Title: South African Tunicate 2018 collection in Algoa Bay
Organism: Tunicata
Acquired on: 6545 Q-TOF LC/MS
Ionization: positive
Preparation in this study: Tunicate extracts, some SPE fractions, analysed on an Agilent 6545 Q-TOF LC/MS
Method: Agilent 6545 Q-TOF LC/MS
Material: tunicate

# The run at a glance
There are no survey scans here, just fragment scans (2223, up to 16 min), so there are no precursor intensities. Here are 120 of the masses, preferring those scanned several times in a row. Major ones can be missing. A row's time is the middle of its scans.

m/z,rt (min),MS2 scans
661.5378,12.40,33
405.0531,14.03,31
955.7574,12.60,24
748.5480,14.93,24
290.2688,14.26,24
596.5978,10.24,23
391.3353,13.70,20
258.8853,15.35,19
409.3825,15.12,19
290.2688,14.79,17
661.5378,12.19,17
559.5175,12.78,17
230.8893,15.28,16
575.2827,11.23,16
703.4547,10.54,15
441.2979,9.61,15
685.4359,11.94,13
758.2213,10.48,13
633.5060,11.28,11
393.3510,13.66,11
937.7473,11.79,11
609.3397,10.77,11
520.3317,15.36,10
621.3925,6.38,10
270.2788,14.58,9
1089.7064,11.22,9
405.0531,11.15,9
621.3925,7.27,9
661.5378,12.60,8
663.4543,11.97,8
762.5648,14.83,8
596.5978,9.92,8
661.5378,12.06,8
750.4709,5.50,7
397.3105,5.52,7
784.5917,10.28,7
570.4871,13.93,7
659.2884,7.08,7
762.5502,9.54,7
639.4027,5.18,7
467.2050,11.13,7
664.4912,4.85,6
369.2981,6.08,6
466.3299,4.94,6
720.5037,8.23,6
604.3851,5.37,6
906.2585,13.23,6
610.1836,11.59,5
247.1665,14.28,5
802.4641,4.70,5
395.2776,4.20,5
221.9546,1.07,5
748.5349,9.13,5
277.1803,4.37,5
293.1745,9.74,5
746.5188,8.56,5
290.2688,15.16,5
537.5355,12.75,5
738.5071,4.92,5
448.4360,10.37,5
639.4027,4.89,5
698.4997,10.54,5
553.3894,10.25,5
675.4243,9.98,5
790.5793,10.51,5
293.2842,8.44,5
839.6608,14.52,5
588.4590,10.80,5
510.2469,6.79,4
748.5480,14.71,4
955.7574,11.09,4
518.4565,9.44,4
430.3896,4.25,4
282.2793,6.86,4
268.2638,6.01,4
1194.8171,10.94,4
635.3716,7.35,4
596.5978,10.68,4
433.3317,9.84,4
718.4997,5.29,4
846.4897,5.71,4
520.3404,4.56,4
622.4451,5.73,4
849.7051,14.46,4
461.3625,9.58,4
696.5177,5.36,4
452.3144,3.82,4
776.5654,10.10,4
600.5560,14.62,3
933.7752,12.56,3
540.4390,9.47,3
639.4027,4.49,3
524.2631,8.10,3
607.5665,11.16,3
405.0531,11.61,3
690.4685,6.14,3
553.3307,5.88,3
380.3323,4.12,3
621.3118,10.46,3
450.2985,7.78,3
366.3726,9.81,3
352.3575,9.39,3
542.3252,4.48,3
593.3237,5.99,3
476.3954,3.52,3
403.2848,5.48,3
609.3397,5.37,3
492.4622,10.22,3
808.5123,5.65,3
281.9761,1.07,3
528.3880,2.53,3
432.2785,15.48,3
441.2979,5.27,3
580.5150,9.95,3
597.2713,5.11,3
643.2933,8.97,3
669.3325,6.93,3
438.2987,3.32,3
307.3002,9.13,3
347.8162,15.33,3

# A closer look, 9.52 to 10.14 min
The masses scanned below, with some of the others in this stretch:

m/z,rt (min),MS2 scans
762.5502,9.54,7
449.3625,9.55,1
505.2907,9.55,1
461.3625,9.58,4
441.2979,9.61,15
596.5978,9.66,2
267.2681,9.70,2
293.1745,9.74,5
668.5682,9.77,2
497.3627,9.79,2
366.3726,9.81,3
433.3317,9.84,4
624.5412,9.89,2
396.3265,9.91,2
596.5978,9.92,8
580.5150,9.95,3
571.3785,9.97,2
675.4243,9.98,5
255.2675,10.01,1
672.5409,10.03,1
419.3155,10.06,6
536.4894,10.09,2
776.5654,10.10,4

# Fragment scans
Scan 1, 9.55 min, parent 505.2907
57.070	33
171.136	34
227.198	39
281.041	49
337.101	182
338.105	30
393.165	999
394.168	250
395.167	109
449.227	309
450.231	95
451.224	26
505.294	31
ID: Candidate ion formulas, none certain: C27H41N2O7+, score 0.27. Neutral losses: C4H8 to 449.227.

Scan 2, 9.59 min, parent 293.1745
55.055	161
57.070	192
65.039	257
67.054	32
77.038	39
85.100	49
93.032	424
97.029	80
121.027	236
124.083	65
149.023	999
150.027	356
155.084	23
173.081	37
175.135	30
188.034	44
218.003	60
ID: Ion C17H25O4+, likely [M+H]+ of C17H24O4; structure open. (p = 0.96). Likely class: Benzene and substituted derivatives.
Annotated peaks: m/z 55.055 C4H7+; m/z 57.070 C4H9+; m/z 65.039 C5H5+; m/z 97.029 C5H5O2+; m/z 121.027 C7H5O2+; m/z 149.023 C8H5O3+
Ranked candidates for C17H24O4 [M+H]+: 12% monoisononyl phthalate, CC(C)CCCCCCOC(=O)c1ccccc1C(=O)O; 8% 2-nonoxycarbonylbenzoic acid, CCCCCCCCCOC(=O)c1ccccc1C(=O)O; 80% something else

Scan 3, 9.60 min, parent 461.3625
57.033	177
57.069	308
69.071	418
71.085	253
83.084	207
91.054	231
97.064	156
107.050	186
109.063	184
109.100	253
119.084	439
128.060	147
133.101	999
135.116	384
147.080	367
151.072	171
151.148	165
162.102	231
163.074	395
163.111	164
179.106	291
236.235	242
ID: Composition C29H49O4+; not identified further. (p = 0.98).
Annotated peaks: m/z 57.033 C3H5O+; m/z 69.071 C5H9+; m/z 71.085 C5H11+; m/z 91.054 C7H7+; m/z 107.050 C7H7O+; m/z 109.100 C8H13+; m/z 133.101 C10H13+; m/z 147.080 C10H11O+; m/z 151.148 C11H19+; m/z 163.111 C11H15O+; m/z 179.106 C11H15O2+
Ranked candidates for C29H48O4 [M+H]+: 46% Lexacalcitol, C=C1C(=CC=C2CCCC3(C)C2CCC3C(C)OCCCC(O)(CC)CC)CC(O)CC1O; 4% CC(=O)OC1CCC2(C)C3CCC4(C)C(C(C)CCCC(C)C)CCC4C3CC(=O)C2(O)C1; 50% something else

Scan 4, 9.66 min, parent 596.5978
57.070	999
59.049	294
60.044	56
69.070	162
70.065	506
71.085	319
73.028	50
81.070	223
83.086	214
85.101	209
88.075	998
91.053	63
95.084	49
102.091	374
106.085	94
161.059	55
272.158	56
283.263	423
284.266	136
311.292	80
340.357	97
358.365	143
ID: Composition C38H78NO3+; not identified further. (p = 0.99).
Annotated peaks: m/z 57.070 C4H9+; m/z 59.049 C3H7O+; m/z 69.070 C5H9+; m/z 71.085 C5H11+; m/z 73.028 C3H5O2+; m/z 81.070 C6H9+; m/z 85.101 C6H13+; m/z 91.053 C7H7+; m/z 283.263 C18H35O2+; m/z 340.357 C22H46NO+

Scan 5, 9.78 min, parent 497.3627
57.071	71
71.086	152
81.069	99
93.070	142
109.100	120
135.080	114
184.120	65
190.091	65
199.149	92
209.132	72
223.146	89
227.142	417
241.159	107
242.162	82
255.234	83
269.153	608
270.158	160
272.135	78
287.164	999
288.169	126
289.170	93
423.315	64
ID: Ion formula probably C32H49O4+. (p = 0.81).
Annotated peaks: m/z 71.086 C5H11+; m/z 81.069 C6H9+; m/z 93.070 C7H9+; m/z 135.080 C9H11O+; m/z 199.149 C15H19+; m/z 209.132 C16H17+; m/z 227.142 C16H19O+; m/z 241.159 C17H21O+; m/z 269.153 C18H21O2+; m/z 287.164 C18H23O3+

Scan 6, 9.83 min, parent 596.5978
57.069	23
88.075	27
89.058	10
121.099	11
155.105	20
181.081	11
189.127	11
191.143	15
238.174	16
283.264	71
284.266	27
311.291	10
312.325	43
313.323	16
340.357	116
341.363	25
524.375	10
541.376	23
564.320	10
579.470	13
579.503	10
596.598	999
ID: Composition C38H78NO3+; not identified further. (p = 0.90).
Annotated peaks: m/z 57.069 C4H9+; m/z 88.075 C4H10NO+; m/z 191.143 C13H19O+; m/z 283.264 C18H35O2+; m/z 312.325 C20H42NO+; m/z 340.357 C22H46NO+; m/z 596.598 precursor

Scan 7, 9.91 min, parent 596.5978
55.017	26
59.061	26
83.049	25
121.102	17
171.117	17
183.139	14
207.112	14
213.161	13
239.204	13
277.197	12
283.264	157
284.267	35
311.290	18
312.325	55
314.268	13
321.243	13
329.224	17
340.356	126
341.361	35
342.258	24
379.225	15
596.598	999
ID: Composition C38H78NO3+; not identified further. (p = 0.94).
Annotated peaks: m/z 55.017 C3H3O+; m/z 83.049 C5H7O+; m/z 283.264 C18H35O2+; m/z 312.325 C20H42NO+; m/z 314.268 C18H36NO3+; m/z 340.356 C22H46NO+; m/z 596.598 precursor
Ranked candidates for C38H77NO3 [M+H]+: 8% pentatriacontan-18-yl N-(2-hydroxyethyl)carbamate, CCCCCCCCCCCCCCCCCC(CCCCCCCCCCCCCCCCC)OC(=O)NCCO; 5% 2-[2-hydroxyethyl(octadecyl)amino]ethyl hexadecanoate, CCCCCCCCCCCCCCCCCCN(CCO)CCOC(=O)CCCCCCCCCCCCCCC; 87% something else

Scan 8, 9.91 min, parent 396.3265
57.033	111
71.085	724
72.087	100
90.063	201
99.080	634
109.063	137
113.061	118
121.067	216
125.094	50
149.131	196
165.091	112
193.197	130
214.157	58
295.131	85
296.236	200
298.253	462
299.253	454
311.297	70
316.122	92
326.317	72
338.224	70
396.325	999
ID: Candidate ion formulas, none certain: C27H42NO+, score 0.44. By mass alone: 71.085 C5H11+.

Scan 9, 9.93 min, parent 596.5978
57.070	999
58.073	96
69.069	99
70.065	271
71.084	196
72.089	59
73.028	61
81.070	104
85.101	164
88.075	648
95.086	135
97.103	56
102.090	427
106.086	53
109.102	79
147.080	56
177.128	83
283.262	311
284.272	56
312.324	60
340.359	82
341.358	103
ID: Composition C38H78NO3+; not identified further. (p = 0.99).
Annotated peaks: m/z 57.070 C4H9+; m/z 69.069 C5H9+; m/z 73.028 C3H5O2+; m/z 81.070 C6H9+; m/z 85.101 C6H13+; m/z 95.086 C7H11+; m/z 109.102 C8H13+; m/z 177.128 C12H17O+; m/z 283.262 C18H35O2+; m/z 340.359 C22H46NO+

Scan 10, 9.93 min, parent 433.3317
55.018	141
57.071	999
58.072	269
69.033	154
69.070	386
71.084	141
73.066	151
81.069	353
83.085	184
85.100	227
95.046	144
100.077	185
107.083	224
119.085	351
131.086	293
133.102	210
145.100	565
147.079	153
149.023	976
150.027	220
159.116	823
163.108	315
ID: Composition C27H45O4+; not identified further. (p = 0.95).
Annotated peaks: m/z 55.018 C3H3O+; m/z 57.071 C4H9+; m/z 69.033 C4H5O+; m/z 69.070 C5H9+; m/z 81.069 C6H9+; m/z 83.085 C6H11+; m/z 85.100 C6H13+; m/z 119.085 C9H11+; m/z 131.086 C10H11+; m/z 133.102 C10H13+; m/z 149.023 C8H5O3+; m/z 159.116 C12H15+

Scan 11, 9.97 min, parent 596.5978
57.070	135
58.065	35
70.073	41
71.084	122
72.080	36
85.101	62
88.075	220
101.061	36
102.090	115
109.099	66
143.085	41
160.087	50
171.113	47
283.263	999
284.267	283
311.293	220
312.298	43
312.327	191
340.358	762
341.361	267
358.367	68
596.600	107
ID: Ion formula probably C38H78NO3+. (p = 0.59).
Annotated peaks: m/z 57.070 C4H9+; m/z 85.101 C6H13+; m/z 88.075 C4H10NO+; m/z 283.263 C18H35O2+; m/z 311.293 C20H39O2+; m/z 312.327 C20H42NO+; m/z 340.358 C22H46NO+; m/z 358.367 C22H48NO2+; m/z 596.600 precursor

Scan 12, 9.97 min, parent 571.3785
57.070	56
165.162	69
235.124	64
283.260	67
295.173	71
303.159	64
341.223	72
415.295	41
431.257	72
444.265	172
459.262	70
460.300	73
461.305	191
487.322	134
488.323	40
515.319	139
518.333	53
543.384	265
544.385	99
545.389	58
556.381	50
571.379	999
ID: Neutral losses: CO to 543.384. By mass alone: 57.070 C4H9+.

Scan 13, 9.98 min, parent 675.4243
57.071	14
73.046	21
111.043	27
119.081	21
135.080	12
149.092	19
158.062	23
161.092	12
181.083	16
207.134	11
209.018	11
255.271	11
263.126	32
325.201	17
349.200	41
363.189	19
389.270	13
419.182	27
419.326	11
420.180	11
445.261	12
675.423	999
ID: Ion formula probably C40H60NaO7+. This ion alone may not settle the call. (p = 0.75).
Annotated peaks: m/z 57.071 C4H9+; m/z 111.043 C6H7O2+; m/z 135.080 C9H11O+; m/z 181.083 C8H14NaO3+; m/z 325.201 C18H29O5+; m/z 349.200 C20H29O5+; m/z 389.270 C24H37O4+; m/z 419.182 C24H28NaO5+; m/z 419.326 C28H44NaO+; m/z 445.261 C26H37O6+; m/z 675.423 precursor

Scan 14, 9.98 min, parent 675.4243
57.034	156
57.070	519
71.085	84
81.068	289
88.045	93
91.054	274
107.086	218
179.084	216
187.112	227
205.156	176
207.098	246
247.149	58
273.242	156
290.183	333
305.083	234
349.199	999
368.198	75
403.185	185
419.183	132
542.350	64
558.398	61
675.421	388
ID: Ion formula probably C40H60NaO7+. This ion alone may not settle the call. (p = 0.70).
Annotated peaks: m/z 57.034 C3H5O+; m/z 57.070 C4H9+; m/z 71.085 C5H11+; m/z 91.054 C7H7+; m/z 107.086 C8H11+; m/z 187.112 C13H15O+; m/z 205.156 C12H22NaO+; m/z 207.098 C10H16NaO3+; m/z 247.149 C19H19+; m/z 273.242 C16H33O3+; m/z 403.185 C24H28NaO4+; m/z 419.183 C24H28NaO5+; m/z 675.421 precursor

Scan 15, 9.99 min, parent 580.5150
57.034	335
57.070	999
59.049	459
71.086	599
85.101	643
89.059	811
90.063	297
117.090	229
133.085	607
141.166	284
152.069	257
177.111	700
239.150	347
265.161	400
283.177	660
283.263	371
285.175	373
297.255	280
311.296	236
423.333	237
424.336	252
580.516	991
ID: Ion C32H70NO7+, likely [M+NH4]+ of C32H66O7; structure open. (p = 0.74).
Annotated peaks: m/z 57.034 C3H5O+; m/z 57.070 C4H9+; m/z 59.049 C3H7O+; m/z 71.086 C5H11+; m/z 85.101 C6H13+; m/z 117.090 C6H13O2+; m/z 239.150 C10H23O6+; m/z 283.263 C18H35O2+; m/z 311.296 C20H39O2+; m/z 423.333 C22H47O7+; m/z 580.516 precursor
Ranked candidates for C32H66O7 [M+NH4]+: 29% CCCCCCCCCCOCCOCCOCCOCCOCCOCCOCCCCCCCCCC; 19% CCCCCCCCCCCCCCCCOCCOCCOCCOCCOCCOCCOCCCC; 9% CCCCCCCCCCCCOCCOCCOCCOCCOCCOCCOCCCCCCCC; 6% CCCCCCCCCCCCCOCCOCCOCCOCCOCCOCCOCCCCCCC; 6% CCCCCCCCCCCCCCCOCCOCCOCCOCCOCCOCCOCCCCC; 31% something else

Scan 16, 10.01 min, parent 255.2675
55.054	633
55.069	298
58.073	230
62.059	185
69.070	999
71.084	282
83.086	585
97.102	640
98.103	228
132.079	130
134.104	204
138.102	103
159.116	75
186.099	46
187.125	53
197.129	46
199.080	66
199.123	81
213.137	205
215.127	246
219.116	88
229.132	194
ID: Ion formula probably C17H35O+. (p = 0.84).
Annotated peaks: m/z 55.054 C4H7+; m/z 69.070 C5H9+; m/z 83.086 C6H11+; m/z 97.102 C7H13+

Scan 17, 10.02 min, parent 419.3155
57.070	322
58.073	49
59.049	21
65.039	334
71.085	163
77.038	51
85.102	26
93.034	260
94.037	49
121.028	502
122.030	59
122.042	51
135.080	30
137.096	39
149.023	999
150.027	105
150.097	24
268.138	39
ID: Level 2: Diisononyl phthalate | C26H42O4 | [M+H]+ | O=C(OCCCCCCC(C)C)c1ccccc1C(=O)OCCCCCCC(C)C Isomers are not excluded. Class: Benzenoids > Benzene and substituted derivatives.
Annotated peaks: m/z 57.070 C4H9+; m/z 65.039 C5H5+; m/z 71.085 C5H11+; m/z 93.034 C6H5O+; m/z 121.028 C7H5O2+; m/z 149.023 C8H5O3+

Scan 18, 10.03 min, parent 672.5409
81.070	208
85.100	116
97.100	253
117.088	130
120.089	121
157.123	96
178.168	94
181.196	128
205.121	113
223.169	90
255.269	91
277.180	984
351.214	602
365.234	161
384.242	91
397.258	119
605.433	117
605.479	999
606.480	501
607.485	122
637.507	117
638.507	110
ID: Ion formula probably C38H74NO8+. (p = 0.81).
Annotated peaks: m/z 81.070 C6H9+; m/z 97.100 C7H13+; m/z 157.123 C9H17O2+; m/z 181.196 C13H25+; m/z 205.121 C13H17O2+; m/z 223.169 C14H23O2+; m/z 255.269 C17H35O+; m/z 277.180 C17H25O3+; m/z 365.234 C21H33O5+; m/z 605.479 C37H65O6+; m/z 637.507 C38H69O7+

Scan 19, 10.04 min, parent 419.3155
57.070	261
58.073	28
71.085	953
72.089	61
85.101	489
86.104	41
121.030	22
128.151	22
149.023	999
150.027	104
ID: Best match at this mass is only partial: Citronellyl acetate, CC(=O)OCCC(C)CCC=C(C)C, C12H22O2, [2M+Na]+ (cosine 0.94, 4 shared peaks). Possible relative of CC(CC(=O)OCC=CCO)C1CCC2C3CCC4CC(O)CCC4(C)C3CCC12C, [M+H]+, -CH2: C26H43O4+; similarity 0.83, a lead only. Candidate ion formulas, none certain: C26H43O4+, score 0.86. If right, neutral C26H42O4, [M+H]+. Under C26H43O4+: fragments: 149.023 C8H5O3+, 85.101 C6H13+, 71.085 C5H11+, 57.070 C4H9+.

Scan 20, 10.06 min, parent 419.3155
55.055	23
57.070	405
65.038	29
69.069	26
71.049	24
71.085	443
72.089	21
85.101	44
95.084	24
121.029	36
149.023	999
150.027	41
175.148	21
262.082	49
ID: [M+H]+ of Diisononyl phthalate (C26H42O4); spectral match. CC(C)CCCCCCOC(=O)c1ccccc1C(=O)OCCCCCCC(C)C Regioisomers cannot be ruled out by MS2. Belongs to Benzenoids > Benzene and substituted derivatives.
Annotated peaks: m/z 57.070 C4H9+; m/z 65.038 C5H5+; m/z 71.085 C5H11+; m/z 85.101 C6H13+; m/z 149.023 C8H5O3+

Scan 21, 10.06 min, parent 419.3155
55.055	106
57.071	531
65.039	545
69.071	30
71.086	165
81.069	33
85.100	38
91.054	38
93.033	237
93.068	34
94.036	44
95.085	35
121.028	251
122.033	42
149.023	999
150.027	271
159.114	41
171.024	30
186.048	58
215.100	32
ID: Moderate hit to Diisononyl phthalate, CC(C)CCCCCCOC(=O)c1ccccc1C(=O)OCCCCCCC(C)C; C26H42O4 as [M+H]+. The formula is firmer than the structure. Compound class: Benzene and substituted derivatives.
Annotated peaks: m/z 57.071 C4H9+; m/z 65.039 C5H5+; m/z 71.086 C5H11+; m/z 93.033 C6H5O+; m/z 121.028 C7H5O2+; m/z 149.023 C8H5O3+

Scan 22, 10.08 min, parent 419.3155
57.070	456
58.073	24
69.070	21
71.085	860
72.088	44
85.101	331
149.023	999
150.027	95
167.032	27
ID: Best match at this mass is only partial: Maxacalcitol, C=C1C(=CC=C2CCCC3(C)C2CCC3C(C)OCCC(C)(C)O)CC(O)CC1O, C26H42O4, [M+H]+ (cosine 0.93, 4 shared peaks). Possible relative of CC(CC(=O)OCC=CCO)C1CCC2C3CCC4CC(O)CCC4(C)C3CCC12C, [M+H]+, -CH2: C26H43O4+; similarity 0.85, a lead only. Candidate ion formulas, none certain: C26H43O4+, score 0.85. If right, neutral C26H42O4, [M+H]+. Under C26H43O4+: fragments: 149.023 C8H5O3+, 85.101 C6H13+, 71.085 C5H11+, 57.070 C4H9+.

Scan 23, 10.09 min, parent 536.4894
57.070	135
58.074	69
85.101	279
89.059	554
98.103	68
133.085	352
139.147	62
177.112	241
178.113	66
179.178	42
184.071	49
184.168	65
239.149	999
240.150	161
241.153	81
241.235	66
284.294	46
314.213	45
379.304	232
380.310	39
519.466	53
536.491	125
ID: Ion C30H66NO6+, likely [M+NH4]+ of C30H62O6; structure open. (p = 0.76).
Annotated peaks: m/z 57.070 C4H9+; m/z 85.101 C6H13+; m/z 139.147 C10H19+; m/z 239.149 C10H23O6+; m/z 284.294 C18H38NO+; m/z 379.304 C20H43O6+; m/z 536.491 precursor
Ranked candidates for C30H62O6 [M+NH4]+: 25% CCCCCCCCCCOCCOCCOCCOCCOCCOCCCCCCCCCC; 10% CCCCCCCCCCCCCCCCCCCCOCCOCCOCCOCCOCCO (in silico); 65% something else

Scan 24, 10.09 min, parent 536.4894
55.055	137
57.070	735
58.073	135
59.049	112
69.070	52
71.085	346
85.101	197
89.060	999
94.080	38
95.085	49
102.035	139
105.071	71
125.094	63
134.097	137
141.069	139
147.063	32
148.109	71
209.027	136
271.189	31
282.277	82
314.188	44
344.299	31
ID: Ion C30H66NO6+, likely [M+NH4]+ of C30H62O6; structure open. A better scan would help confirm this. (p = 0.75).
Annotated peaks: m/z 55.055 C4H7+; m/z 57.070 C4H9+; m/z 59.049 C3H7O+; m/z 69.070 C5H9+; m/z 71.085 C5H11+; m/z 85.101 C6H13+; m/z 95.085 C7H11+; m/z 105.071 C8H9+
Ranked candidates for C30H62O6 [M+NH4]+: 18% CCCCCCCCCCOCCOCCOCCOCCOCCOCCCCCCCCCC; 7% CCCCCCCCCCCCCCCCCCCCOCCOCCOCCOCCOCCO (in silico); 75% something else

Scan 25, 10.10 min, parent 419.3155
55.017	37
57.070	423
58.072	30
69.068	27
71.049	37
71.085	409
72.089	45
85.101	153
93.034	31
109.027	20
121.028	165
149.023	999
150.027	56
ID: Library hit: Diisononyl phthalate; C26H42O4; [M+H]+; CC(C)CCCCCCOC(=O)c1ccccc1C(=O)OCCCCCCC(C)C. Ambiguous: Maxacalcitol (C=C1C(=CC=C2CCCC3(C)C2CCC3C(C)OCCC(C)(C)O)CC(O)CC1O) fits too. Belongs to Benzenoids / Benzene and substituted derivatives.
Annotated peaks: m/z 57.070 C4H9+; m/z 71.085 C5H11+; m/z 85.101 C6H13+; m/z 93.034 C6H5O+; m/z 121.028 C7H5O2+; m/z 149.023 C8H5O3+

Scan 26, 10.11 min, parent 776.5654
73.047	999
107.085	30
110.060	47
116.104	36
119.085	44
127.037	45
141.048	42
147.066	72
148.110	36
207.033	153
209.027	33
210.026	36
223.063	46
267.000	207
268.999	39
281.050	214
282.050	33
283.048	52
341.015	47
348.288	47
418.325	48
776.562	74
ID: Reads as siloxane background ion. (p = 0.95)

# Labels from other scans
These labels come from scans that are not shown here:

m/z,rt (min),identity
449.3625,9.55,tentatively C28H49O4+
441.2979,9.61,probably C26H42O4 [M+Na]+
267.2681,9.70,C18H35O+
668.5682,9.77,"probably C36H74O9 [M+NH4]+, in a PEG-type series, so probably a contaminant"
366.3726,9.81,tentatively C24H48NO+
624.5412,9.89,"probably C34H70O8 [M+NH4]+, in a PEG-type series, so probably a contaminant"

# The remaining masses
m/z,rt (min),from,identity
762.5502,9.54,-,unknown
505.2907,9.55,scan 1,unknown
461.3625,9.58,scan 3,C29H49O4+
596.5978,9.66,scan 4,C38H78NO3+
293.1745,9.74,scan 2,probably C17H24O4 [M+H]+
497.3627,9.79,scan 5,tentatively C32H49O4+
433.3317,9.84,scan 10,C27H45O4+
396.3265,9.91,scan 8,unknown
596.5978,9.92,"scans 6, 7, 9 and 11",C38H78NO3+
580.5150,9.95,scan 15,"probably C32H66O7 [M+NH4]+, in a PEG-type series, so probably a contaminant"
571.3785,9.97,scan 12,unknown
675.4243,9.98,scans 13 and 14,tentatively C40H60NaO7+
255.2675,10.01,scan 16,tentatively C17H35O+
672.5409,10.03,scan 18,tentatively C38H74NO8+
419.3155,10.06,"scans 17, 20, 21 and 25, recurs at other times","putatively Diisononyl phthalate or an isomer, C26H42O4 [M+H]+, usually a lab contaminant (perhaps background, or a peak's tail)"
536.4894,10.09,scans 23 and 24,"probably C30H62O6 [M+NH4]+, in a PEG-type series, so probably a contaminant"
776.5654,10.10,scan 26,probably a siloxane background ion